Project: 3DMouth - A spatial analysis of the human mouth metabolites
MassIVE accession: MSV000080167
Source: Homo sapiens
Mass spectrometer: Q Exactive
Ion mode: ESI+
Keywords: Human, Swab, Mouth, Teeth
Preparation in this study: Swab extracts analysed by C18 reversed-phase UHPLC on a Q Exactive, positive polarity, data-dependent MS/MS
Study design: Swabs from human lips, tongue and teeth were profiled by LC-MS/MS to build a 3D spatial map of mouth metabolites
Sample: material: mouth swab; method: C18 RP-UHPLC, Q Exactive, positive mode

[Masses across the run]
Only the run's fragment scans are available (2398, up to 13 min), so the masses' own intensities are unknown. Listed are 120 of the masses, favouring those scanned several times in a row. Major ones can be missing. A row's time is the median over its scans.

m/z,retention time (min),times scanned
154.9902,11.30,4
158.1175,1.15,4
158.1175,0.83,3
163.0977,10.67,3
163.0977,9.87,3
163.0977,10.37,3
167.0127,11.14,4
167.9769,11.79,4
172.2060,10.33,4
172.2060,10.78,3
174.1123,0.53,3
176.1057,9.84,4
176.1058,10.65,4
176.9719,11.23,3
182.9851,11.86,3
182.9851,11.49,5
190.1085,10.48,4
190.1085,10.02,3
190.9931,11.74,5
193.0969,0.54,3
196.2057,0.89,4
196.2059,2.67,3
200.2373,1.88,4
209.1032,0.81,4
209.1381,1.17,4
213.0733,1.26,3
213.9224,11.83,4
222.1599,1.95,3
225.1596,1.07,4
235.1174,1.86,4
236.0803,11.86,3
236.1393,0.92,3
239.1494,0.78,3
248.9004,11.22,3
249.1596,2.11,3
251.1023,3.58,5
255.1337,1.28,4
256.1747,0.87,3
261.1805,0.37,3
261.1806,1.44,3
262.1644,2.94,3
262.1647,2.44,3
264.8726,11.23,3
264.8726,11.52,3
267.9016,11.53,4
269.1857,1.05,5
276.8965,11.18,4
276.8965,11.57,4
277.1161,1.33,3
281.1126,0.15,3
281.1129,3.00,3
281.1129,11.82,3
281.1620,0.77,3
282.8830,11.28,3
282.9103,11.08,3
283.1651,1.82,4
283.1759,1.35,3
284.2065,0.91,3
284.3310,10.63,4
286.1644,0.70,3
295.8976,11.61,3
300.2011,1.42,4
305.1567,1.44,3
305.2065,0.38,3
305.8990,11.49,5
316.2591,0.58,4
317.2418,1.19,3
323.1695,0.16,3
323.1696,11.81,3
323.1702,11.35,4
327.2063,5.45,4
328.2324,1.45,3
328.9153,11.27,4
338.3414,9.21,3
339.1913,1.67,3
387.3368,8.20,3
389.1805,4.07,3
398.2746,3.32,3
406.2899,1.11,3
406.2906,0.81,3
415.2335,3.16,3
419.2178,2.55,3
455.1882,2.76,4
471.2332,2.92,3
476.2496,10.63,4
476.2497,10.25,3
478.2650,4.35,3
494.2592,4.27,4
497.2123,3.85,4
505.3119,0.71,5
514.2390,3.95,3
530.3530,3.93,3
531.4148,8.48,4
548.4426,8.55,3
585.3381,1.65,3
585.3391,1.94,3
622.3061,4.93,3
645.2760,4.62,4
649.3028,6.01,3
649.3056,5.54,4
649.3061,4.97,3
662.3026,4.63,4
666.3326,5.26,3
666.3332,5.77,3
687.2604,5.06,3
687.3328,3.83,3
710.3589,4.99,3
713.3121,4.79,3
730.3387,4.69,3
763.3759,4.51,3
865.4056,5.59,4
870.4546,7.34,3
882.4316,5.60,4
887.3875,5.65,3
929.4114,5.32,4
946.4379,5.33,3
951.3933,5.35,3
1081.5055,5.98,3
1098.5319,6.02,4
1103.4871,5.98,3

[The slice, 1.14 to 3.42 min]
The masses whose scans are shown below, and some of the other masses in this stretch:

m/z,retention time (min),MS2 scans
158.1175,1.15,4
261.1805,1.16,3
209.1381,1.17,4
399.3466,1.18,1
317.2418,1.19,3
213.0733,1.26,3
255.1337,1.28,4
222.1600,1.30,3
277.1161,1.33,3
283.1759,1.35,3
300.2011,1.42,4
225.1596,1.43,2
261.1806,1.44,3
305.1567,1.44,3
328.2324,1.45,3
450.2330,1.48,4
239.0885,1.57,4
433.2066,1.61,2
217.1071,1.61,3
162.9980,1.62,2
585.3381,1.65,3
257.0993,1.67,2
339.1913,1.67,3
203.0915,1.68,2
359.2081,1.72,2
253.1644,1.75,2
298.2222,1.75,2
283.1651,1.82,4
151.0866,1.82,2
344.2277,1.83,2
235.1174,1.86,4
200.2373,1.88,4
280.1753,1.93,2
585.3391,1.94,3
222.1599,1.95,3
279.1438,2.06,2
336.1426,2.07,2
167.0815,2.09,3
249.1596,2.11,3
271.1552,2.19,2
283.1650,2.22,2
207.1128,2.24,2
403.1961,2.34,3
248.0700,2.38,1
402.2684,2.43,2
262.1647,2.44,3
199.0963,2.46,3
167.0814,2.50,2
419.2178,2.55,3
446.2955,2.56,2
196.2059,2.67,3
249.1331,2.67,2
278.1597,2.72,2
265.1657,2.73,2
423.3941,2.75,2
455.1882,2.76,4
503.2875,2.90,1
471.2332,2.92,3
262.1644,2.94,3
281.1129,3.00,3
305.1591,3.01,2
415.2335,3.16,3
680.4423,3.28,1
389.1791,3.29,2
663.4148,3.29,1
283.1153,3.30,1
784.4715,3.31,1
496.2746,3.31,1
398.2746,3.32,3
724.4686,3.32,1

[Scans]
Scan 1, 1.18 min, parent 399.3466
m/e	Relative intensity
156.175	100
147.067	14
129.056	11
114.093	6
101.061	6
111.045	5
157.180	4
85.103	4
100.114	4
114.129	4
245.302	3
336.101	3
Ion formula probably C24H47O4+. The call may need more than this one scan. Much of the strong signal is not assigned to this ion.

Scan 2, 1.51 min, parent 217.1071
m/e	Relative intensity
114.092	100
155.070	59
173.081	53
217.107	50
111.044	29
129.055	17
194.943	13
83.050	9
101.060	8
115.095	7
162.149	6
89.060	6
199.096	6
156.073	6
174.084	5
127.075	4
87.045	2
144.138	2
Ion formula probably C10H17O5+. Class: Carboxylic acids and derivatives.
Peak formulas, by exact mass: 83.050 C5H7O+; 89.060 C4H9O2+; 101.060 C5H9O2+; 111.044 C6H7O2+; 129.055 C6H9O3+ (C4H8O2 lost); 173.081 C8H13O4+ (C2H4O lost); 199.096 C10H15O4+ (H2O lost); 217.107 precursor

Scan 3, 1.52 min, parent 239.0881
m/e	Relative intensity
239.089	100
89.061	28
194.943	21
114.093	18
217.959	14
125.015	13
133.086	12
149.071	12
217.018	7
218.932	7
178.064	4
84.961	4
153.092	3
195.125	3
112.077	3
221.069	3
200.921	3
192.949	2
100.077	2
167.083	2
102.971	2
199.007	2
Ion formula probably C10H16NaO5+. This ion alone may not settle the call.

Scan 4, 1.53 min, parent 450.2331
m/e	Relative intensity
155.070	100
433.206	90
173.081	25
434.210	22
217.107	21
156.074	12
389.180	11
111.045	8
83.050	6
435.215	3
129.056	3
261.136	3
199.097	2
[M+NH4]+ of C20H32O10, probably 1,4,7,14,17,20-hexaoxacyclohexacosane-8,13,21,26-tetrone, O=C1CCCCC(=O)OCCOCCOC(=O)CCCCC(=O)OCCOCCO1. Class: Carboxylic acids and derivatives.
Peak formulas, by exact mass: 83.050 C5H7O+; 111.045 C6H7O2+; 173.081 C8H13O4+; 217.107 C10H17O5+; 389.180 C18H29O9+ (C2H7NO lost); 433.206 C20H33O10+ (NH3 lost)
Chance of each structure for C20H32O10 [M+NH4]+: 74% 1,4,7,14,17,20-hexaoxacyclohexacosane-8,13,21,26-tetrone, O=C1CCCCC(=O)OCCOCCOC(=O)CCCCC(=O)OCCOCCO1; 26% something else

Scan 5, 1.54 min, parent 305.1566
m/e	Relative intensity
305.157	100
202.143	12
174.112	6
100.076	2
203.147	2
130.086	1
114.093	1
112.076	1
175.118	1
Ion formula probably C12H26NaO7+. This scan alone may not settle the call.

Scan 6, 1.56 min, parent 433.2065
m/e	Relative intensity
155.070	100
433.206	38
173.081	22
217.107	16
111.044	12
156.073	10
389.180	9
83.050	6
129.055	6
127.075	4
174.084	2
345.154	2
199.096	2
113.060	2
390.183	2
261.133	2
[M+H]+ of C20H32O10; best candidate, uncertain: 1,4,7,14,17,20-hexaoxacyclohexacosane-8,13,21,26-tetrone, O=C1CCCCC(=O)OCCOCCOC(=O)CCCCC(=O)OCCOCCO1. Class: Carboxylic acids and derivatives.
Peak formulas, by exact mass: 83.050 C5H7O+; 111.044 C6H7O2+; 127.075 C7H11O2+; 129.055 C6H9O3+; 173.081 C8H13O4+; 217.107 C10H17O5+; 389.180 C18H29O9+ (C2H4O lost); 433.206 precursor
Chance of each structure for C20H32O10 [M+H]+: 67% 1,4,7,14,17,20-hexaoxacyclohexacosane-8,13,21,26-tetrone, O=C1CCCCC(=O)OCCOCCOC(=O)CCCCC(=O)OCCOCCO1; 33% something else

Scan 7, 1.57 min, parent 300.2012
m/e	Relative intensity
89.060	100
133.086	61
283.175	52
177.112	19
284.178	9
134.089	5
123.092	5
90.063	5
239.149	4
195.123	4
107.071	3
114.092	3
Hexaethylene glycol, OCCOCCOCCOCCOCCOCCO; C12H26O7, [M+NH4]+. No standard was run. Class: Organooxygen compounds.
Peak formulas, by exact mass: 89.060 C4H9O2+ (piece *CCOCCO); 133.086 C6H13O3+ (piece *CCOCCOCCO); 195.123 C8H19O5+ (piece *OCCOCCOCCOCCO); 239.149 C10H23O6+ (piece *OCCOCCOCCOCCOCCO); 283.175 C12H27O7+ (NH3 lost)
Chance of each structure for C12H26O7 [M+NH4]+: 93% Hexaethylene glycol, OCCOCCOCCOCCOCCOCCO; 7% something else

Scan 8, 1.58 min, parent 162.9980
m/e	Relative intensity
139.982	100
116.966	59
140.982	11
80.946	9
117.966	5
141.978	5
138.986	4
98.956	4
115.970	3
Reads as inorganic or metal-containing ion.

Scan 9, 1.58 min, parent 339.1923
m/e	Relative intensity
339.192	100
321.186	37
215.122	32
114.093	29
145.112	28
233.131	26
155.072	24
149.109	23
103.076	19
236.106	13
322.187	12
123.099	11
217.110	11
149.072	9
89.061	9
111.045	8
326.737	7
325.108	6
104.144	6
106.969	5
Ion C17H27N2O5+, likely [M+H]+ of C17H26N2O5; structure open. This scan alone may not settle the call.
Peak formulas, by exact mass: 103.076 C5H11O2+; 111.045 C6H7O2+; 114.093 C6H12NO+; 149.072 C8H9N2O+; 149.109 C9H13N2+; 233.131 C13H17N2O2+; 339.192 precursor

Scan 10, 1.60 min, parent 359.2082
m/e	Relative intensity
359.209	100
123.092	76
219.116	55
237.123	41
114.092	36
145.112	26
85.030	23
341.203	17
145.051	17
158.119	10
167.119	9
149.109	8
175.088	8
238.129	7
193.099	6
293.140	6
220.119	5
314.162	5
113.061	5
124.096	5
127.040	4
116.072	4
Tentative formulas, best first: C19H27N4O3+ 0.09. By mass alone: 116.072 C5H10NO2+, 85.030 C4H5O2+.

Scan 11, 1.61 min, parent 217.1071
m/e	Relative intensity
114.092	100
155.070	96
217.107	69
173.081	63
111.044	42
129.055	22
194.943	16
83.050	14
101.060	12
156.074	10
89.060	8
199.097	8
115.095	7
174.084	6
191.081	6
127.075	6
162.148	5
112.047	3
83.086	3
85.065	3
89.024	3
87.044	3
Ion formula probably C10H17O5+. Class: Carboxylic acids and derivatives.
Peak formulas, by exact mass: 83.050 C5H7O+; 89.060 C4H9O2+; 101.060 C5H9O2+; 111.044 C6H7O2+; 127.075 C7H11O2+ (C3H6O3 lost); 129.055 C6H9O3+ (C4H8O2 lost); 173.081 C8H13O4+ (C2H4O lost); 199.097 C10H15O4+ (H2O lost); 217.107 precursor

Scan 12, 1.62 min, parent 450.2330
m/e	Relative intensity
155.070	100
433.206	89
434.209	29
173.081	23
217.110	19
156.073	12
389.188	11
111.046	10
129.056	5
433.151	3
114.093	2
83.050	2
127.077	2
[M+NH4]+ of C20H32O10, probably 1,4,7,14,17,20-hexaoxacyclohexacosane-8,13,21,26-tetrone, O=C1CCCCC(=O)OCCOCCOC(=O)CCCCC(=O)OCCOCCO1. Class: Carboxylic acids and derivatives.
Peak formulas, by exact mass: 111.046 C6H7O2+; 129.056 C6H9O3+; 173.081 C8H13O4+; 433.206 C20H33O10+ (NH3 lost)
Chance of each structure for C20H32O10 [M+NH4]+: 73% 1,4,7,14,17,20-hexaoxacyclohexacosane-8,13,21,26-tetrone, O=C1CCCCC(=O)OCCOCCOC(=O)CCCCC(=O)OCCOCCO1; 27% something else

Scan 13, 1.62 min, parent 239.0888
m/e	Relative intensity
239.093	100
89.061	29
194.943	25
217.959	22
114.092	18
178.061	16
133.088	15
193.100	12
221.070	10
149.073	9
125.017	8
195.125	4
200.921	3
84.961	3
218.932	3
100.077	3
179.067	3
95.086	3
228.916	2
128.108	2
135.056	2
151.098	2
By mass alone: 95.086 C7H11+, 89.061 C4H9O2+. Commonly read as 89.061 (polyethylene glycol unit), though other structures fit.

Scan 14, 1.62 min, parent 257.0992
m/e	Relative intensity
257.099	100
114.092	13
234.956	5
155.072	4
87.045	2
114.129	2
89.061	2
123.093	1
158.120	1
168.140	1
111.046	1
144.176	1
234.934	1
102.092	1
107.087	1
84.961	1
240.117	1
The ion is C10H18NaO6+. This ion alone may not settle the call.

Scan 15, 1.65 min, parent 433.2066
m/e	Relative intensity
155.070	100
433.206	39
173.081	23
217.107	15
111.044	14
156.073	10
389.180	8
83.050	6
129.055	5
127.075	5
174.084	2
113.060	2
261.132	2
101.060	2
[M+H]+ of C20H32O10; best candidate, uncertain: 1,4,7,14,17,20-hexaoxacyclohexacosane-8,13,21,26-tetrone, O=C1CCCCC(=O)OCCOCCOC(=O)CCCCC(=O)OCCOCCO1. Class: Carboxylic acids and derivatives.
Peak formulas, by exact mass: 83.050 C5H7O+; 111.044 C6H7O2+; 127.075 C7H11O2+; 129.055 C6H9O3+; 173.081 C8H13O4+; 217.107 C10H17O5+; 389.180 C18H29O9+ (C2H4O lost); 433.206 precursor
Chance of each structure for C20H32O10 [M+H]+: 67% 1,4,7,14,17,20-hexaoxacyclohexacosane-8,13,21,26-tetrone, O=C1CCCCC(=O)OCCOCCOC(=O)CCCCC(=O)OCCOCCO1; 33% something else

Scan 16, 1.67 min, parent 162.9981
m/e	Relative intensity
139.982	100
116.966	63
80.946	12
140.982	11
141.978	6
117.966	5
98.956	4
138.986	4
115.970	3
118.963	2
Reads as inorganic or metal-containing ion.

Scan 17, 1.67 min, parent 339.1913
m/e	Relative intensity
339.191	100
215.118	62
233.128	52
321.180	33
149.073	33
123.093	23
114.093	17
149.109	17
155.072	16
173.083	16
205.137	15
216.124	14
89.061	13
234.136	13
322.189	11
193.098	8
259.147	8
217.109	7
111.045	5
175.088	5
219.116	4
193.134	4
Ion C17H27N2O5+, likely [M+H]+ of C17H26N2O5; structure open. This scan alone may not settle the call.
Peak formulas, by exact mass: 111.045 C6H7O2+; 114.093 C6H12NO+; 123.093 C7H11N2+; 149.073 C8H9N2O+; 149.109 C9H13N2+; 193.098 C10H13N2O2+; 193.134 C11H17N2O+; 216.124 C10H18NO4+; 217.109 C10H17O5+; 233.128 C13H17N2O2+; 234.136 C10H20NO5+; 259.147 C15H19N2O2+; 321.180 C17H25N2O4+ (H2O lost); 339.191 precursor

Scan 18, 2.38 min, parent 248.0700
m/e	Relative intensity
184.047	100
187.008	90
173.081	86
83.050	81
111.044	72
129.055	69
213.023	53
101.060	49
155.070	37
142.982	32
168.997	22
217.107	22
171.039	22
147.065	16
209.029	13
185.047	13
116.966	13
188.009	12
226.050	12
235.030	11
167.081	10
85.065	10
Tentative formulas, best first: C8H14N3O4S+ 0.54. Top candidate: [M+H]+ of C8H13N3O4S. If C8H14N3O4S+: fragments: 187.008 C7H7O4S+, 171.039 C6H7N2O4+, 168.997 C7H5O3S+, 167.081 C8H11N2O2+, 147.065 C6H11O4+, 129.055 C6H9O3+, 111.044 C6H7O2+, 101.060 C5H9O2+, 85.065 C5H9O+, 83.050 C5H7O+.

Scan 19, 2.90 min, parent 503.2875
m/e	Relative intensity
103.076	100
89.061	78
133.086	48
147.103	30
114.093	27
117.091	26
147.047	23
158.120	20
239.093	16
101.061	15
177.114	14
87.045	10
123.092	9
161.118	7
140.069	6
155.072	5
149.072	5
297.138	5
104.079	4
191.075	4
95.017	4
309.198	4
Ion formula probably C22H47O10S+. This ion alone may not settle the call.
Peak formulas, by exact mass: 87.045 C4H7O2+; 89.061 C4H9O2+; 101.061 C5H9O2+; 103.076 C5H11O2+; 117.091 C6H13O2+; 133.086 C6H13O3+; 147.047 C6H11O2S+; 147.103 C7H15O3+; 161.118 C8H17O3+; 177.114 C8H17O4+; 191.075 C8H15O3S+; 239.093 C12H15O5+; 297.138 C12H25O6S+

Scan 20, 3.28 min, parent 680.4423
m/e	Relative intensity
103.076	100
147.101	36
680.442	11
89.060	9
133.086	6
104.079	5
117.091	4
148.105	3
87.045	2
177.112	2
[M+NH4]+ of C30H62O15; best candidate, uncertain: COCCOCCOCCOCCOCCOCCOCCOCCOCCOCCOCCOCCOCCOCCOC.
Peak formulas, by exact mass: 89.060 C4H9O2+; 103.076 C5H11O2+; 117.091 C6H13O2+; 133.086 C6H13O3+; 147.101 C7H15O3+; 680.442 precursor
Chance of each structure for C30H62O15 [M+NH4]+: 60% COCCOCCOCCOCCOCCOCCOCCOCCOCCOCCOCCOCCOCCOCCOC; 40% something else

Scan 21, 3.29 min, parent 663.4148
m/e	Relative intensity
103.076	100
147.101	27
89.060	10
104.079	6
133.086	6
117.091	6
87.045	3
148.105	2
Appears at about the same time as scan 20, and together they fit one molecule, C30H62O15, as [M+NH4]+ there and [M+H]+ here. [M+H]+ of C30H62O15; best candidate, uncertain: COCCOCCOCCOCCOCCOCCOCCOCCOCCOCCOCCOCCOCCOCCOC. Class: Organooxygen compounds.
Peak formulas, by exact mass: 89.060 C4H9O2+; 103.076 C5H11O2+; 117.091 C6H13O2+; 133.086 C6H13O3+; 147.101 C7H15O3+
Chance of each structure for C30H62O15 [M+H]+: 61% COCCOCCOCCOCCOCCOCCOCCOCCOCCOCCOCCOCCOCCOCCOC; 39% something else

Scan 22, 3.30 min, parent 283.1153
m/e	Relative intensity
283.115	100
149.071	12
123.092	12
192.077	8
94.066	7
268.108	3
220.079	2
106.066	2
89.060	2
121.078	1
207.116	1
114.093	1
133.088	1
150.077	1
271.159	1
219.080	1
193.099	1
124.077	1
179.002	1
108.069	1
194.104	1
By mass alone: 124.077 C7H10NO+, 106.066 C7H8N+, 94.066 C6H8N+, 89.060 C4H9O2+. Commonly read as 89.060 (polyethylene glycol unit), though other structures fit.

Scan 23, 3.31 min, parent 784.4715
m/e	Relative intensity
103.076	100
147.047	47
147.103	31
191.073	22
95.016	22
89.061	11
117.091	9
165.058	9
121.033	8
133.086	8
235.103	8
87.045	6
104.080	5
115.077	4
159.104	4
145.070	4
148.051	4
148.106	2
By mass alone: 89.061 C4H9O2+, 87.045 C4H7O2+.

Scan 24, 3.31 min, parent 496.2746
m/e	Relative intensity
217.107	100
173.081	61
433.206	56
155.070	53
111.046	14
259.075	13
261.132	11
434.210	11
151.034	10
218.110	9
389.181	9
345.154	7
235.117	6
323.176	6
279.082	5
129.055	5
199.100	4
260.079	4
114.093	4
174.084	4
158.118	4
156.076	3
Ion C22H42NO11+, likely [M+NH4]+ of C22H38O11; structure open.
Peak formulas, by exact mass: 111.046 C6H7O2+; 129.055 C6H9O3+; 173.081 C8H13O4+; 217.107 C10H17O5+; 235.117 C10H19O6+; 259.075 C18H11O2+; 261.132 C12H21O6+; 433.206 C20H33O10+

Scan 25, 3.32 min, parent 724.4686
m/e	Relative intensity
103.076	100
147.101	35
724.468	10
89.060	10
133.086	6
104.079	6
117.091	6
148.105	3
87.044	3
[M+NH4]+ of C32H66O16; best candidate, uncertain: COCCOCCOCCOCCOCCOCCOCCOCCOCCOCCOCCOCCOCCOCCOCCOC. Class: Organooxygen compounds.
Peak formulas, by exact mass: 89.060 C4H9O2+; 103.076 C5H11O2+; 117.091 C6H13O2+; 133.086 C6H13O3+; 147.101 C7H15O3+; 724.468 precursor
Chance of each structure for C32H66O16 [M+NH4]+: 67% COCCOCCOCCOCCOCCOCCOCCOCCOCCOCCOCCOCCOCCOCCOCCOC; 33% something else

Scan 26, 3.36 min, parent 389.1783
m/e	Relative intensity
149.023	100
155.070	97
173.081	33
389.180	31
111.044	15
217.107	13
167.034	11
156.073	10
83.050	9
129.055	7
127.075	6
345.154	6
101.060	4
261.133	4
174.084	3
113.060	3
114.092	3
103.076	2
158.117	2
[M+H]+ of C18H28O9; best candidate, uncertain: 1,4,7,14,17-pentaoxacyclotricosane-8,13,18,23-tetrone, O=C1CCCCC(=O)OCCOC(=O)CCCCC(=O)OCCOCCO1.
Peak formulas, by exact mass: 83.050 C5H7O+; 101.060 C5H9O2+; 111.044 C6H7O2+; 127.075 C7H11O2+; 129.055 C6H9O3+; 149.023 C8H5O3+; 167.034 C8H7O4+; 173.081 C8H13O4+; 217.107 C10H17O5+; 261.133 C12H21O6+; 345.154 C16H25O8+ (C2H4O lost); 389.180 precursor
Chance of each structure for C18H28O9 [M+H]+: 65% 1,4,7,14,17-pentaoxacyclotricosane-8,13,18,23-tetrone, O=C1CCCCC(=O)OCCOC(=O)CCCCC(=O)OCCOCCO1; 35% something else

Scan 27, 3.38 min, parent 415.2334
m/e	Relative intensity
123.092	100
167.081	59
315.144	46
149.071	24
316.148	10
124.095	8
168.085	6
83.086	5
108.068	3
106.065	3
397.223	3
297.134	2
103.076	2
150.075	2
Ion formula probably C22H31N4O4+.
Peak formulas, by exact mass: 83.086 C6H11+; 123.092 C7H11N2+; 149.071 C8H9N2O+; 167.081 C8H11N2O2+; 315.144 C16H19N4O3+

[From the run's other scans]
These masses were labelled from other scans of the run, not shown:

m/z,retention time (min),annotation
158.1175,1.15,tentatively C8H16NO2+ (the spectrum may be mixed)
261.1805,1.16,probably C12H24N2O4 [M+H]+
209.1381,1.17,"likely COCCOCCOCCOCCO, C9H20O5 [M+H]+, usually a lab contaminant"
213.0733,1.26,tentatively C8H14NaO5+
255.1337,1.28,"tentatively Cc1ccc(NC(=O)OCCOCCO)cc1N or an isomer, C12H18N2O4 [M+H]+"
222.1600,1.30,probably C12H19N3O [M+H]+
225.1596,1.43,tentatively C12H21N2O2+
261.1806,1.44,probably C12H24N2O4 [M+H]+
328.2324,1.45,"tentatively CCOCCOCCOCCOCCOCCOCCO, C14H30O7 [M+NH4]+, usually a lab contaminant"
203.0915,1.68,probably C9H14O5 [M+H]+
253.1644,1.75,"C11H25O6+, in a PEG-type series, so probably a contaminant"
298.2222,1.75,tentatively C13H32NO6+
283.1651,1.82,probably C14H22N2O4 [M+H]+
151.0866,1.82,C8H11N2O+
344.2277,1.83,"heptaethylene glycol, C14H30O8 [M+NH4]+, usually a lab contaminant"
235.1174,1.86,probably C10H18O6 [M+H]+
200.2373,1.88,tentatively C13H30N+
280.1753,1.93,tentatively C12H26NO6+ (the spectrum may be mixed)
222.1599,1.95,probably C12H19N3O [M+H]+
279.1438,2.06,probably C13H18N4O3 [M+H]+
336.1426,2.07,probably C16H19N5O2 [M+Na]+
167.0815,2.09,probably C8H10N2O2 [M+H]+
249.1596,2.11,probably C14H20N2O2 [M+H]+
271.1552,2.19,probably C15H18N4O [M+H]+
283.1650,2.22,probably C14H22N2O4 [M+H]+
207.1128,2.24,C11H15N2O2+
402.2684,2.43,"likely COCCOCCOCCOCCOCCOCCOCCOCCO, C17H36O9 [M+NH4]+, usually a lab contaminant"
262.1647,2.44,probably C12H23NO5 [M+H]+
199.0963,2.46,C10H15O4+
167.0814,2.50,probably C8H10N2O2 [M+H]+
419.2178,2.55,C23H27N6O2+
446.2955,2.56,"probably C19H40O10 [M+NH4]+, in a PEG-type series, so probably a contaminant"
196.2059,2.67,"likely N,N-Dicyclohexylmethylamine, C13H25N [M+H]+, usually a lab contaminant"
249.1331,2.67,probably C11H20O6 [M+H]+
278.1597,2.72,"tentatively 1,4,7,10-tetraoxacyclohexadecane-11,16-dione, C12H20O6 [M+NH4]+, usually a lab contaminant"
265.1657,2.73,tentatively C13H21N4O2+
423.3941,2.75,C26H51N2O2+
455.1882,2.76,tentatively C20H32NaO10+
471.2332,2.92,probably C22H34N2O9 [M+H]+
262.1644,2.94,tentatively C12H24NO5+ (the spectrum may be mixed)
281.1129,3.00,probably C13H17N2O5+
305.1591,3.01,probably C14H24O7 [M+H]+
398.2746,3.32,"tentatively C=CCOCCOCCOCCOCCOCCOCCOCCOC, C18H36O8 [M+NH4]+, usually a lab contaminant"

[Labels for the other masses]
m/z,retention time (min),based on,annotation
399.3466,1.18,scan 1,tentatively C24H47O4+ (the spectrum may be mixed)
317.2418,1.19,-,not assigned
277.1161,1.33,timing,probably [M+Na]+ of the molecule that gives 255.1337 (tentatively Cc1ccc(NC(=O)OCCOCCO)cc1N or an isomer)
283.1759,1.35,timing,"probably [M+H]+ of the molecule that gives 300.2011 (Hexaethylene glycol), usually a lab contaminant"
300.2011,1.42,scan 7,"Hexaethylene glycol, C12H26O7 [M+NH4]+, usually a lab contaminant"
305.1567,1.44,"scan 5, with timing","probably [M+Na]+ of the molecule that gives 300.2011 (Hexaethylene glycol), usually a lab contaminant"
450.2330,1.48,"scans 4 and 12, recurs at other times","likely 1,4,7,14,17,20-hexaoxacyclohexacosane-8,13,21,26-tetrone, C20H32O10 [M+NH4]+, usually a lab contaminant (perhaps background, or a peak's tail)"
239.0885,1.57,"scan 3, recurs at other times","tentatively C10H16NaO5+ (perhaps background, or a peak's tail)"
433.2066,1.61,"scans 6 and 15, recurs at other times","tentatively 1,4,7,14,17,20-hexaoxacyclohexacosane-8,13,21,26-tetrone, C20H32O10 [M+H]+, usually a lab contaminant (perhaps background, or a peak's tail)"
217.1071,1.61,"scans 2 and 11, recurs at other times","tentatively C10H17O5+ (perhaps background, or a peak's tail)"
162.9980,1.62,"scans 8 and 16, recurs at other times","probably an inorganic or metal-containing ion (perhaps background, or a peak's tail)"
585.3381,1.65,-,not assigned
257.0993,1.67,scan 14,probably C10H18NaO6+
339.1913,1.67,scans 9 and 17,probably C17H26N2O5 [M+H]+
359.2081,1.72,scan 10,not assigned
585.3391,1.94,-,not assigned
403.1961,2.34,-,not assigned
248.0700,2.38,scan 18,not assigned
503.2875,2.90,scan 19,tentatively C22H47O10S+
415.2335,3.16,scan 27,tentatively C22H31N4O4+
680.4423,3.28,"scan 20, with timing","probably [M+NH4]+ of the molecule that gives 663.4148 (C30H62O15), usually a lab contaminant"
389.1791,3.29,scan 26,"tentatively 1,4,7,14,17-pentaoxacyclotricosane-8,13,18,23-tetrone, C18H28O9 [M+H]+, usually a lab contaminant"
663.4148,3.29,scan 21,"tentatively COCCOCCOCCOCCOCCOCCOCCOCCOCCOCCOCCOCCOCCOCCOC, C30H62O15 [M+H]+, usually a lab contaminant"
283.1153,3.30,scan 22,not assigned
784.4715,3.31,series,"probably an ethoxylated polymer, one of a series with steps of C2H4O"
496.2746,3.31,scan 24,probably C22H38O11 [M+NH4]+
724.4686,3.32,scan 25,"tentatively COCCOCCOCCOCCOCCOCCOCCOCCOCCOCCOCCOCCOCCOCCOCCOC, C32H66O16 [M+NH4]+, usually a lab contaminant"

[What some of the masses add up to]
- At 1.28 min, 2 masses probably come from one molecule, tentatively Cc1ccc(NC(=O)OCCOCCO)cc1N or an isomer (C12H18N2O4): 255.1337 [M+H]+ and 277.1161 [M+Na]+.
- At 1.42 min, 3 masses probably come from one molecule, Hexaethylene glycol (C12H26O7), usually a lab contaminant: 300.2011 [M+NH4]+, 283.1759 [M+H]+ and 305.1567 [M+Na]+.
- At 3.29 min, 2 masses probably come from one molecule, tentatively COCCOCCOCCOCCOCCOCCOCCOCCOCCOCCOCCOCCOCCOCCOC (C30H62O15), usually a lab contaminant: 663.4148 [M+H]+ and 680.4423 [M+NH4]+.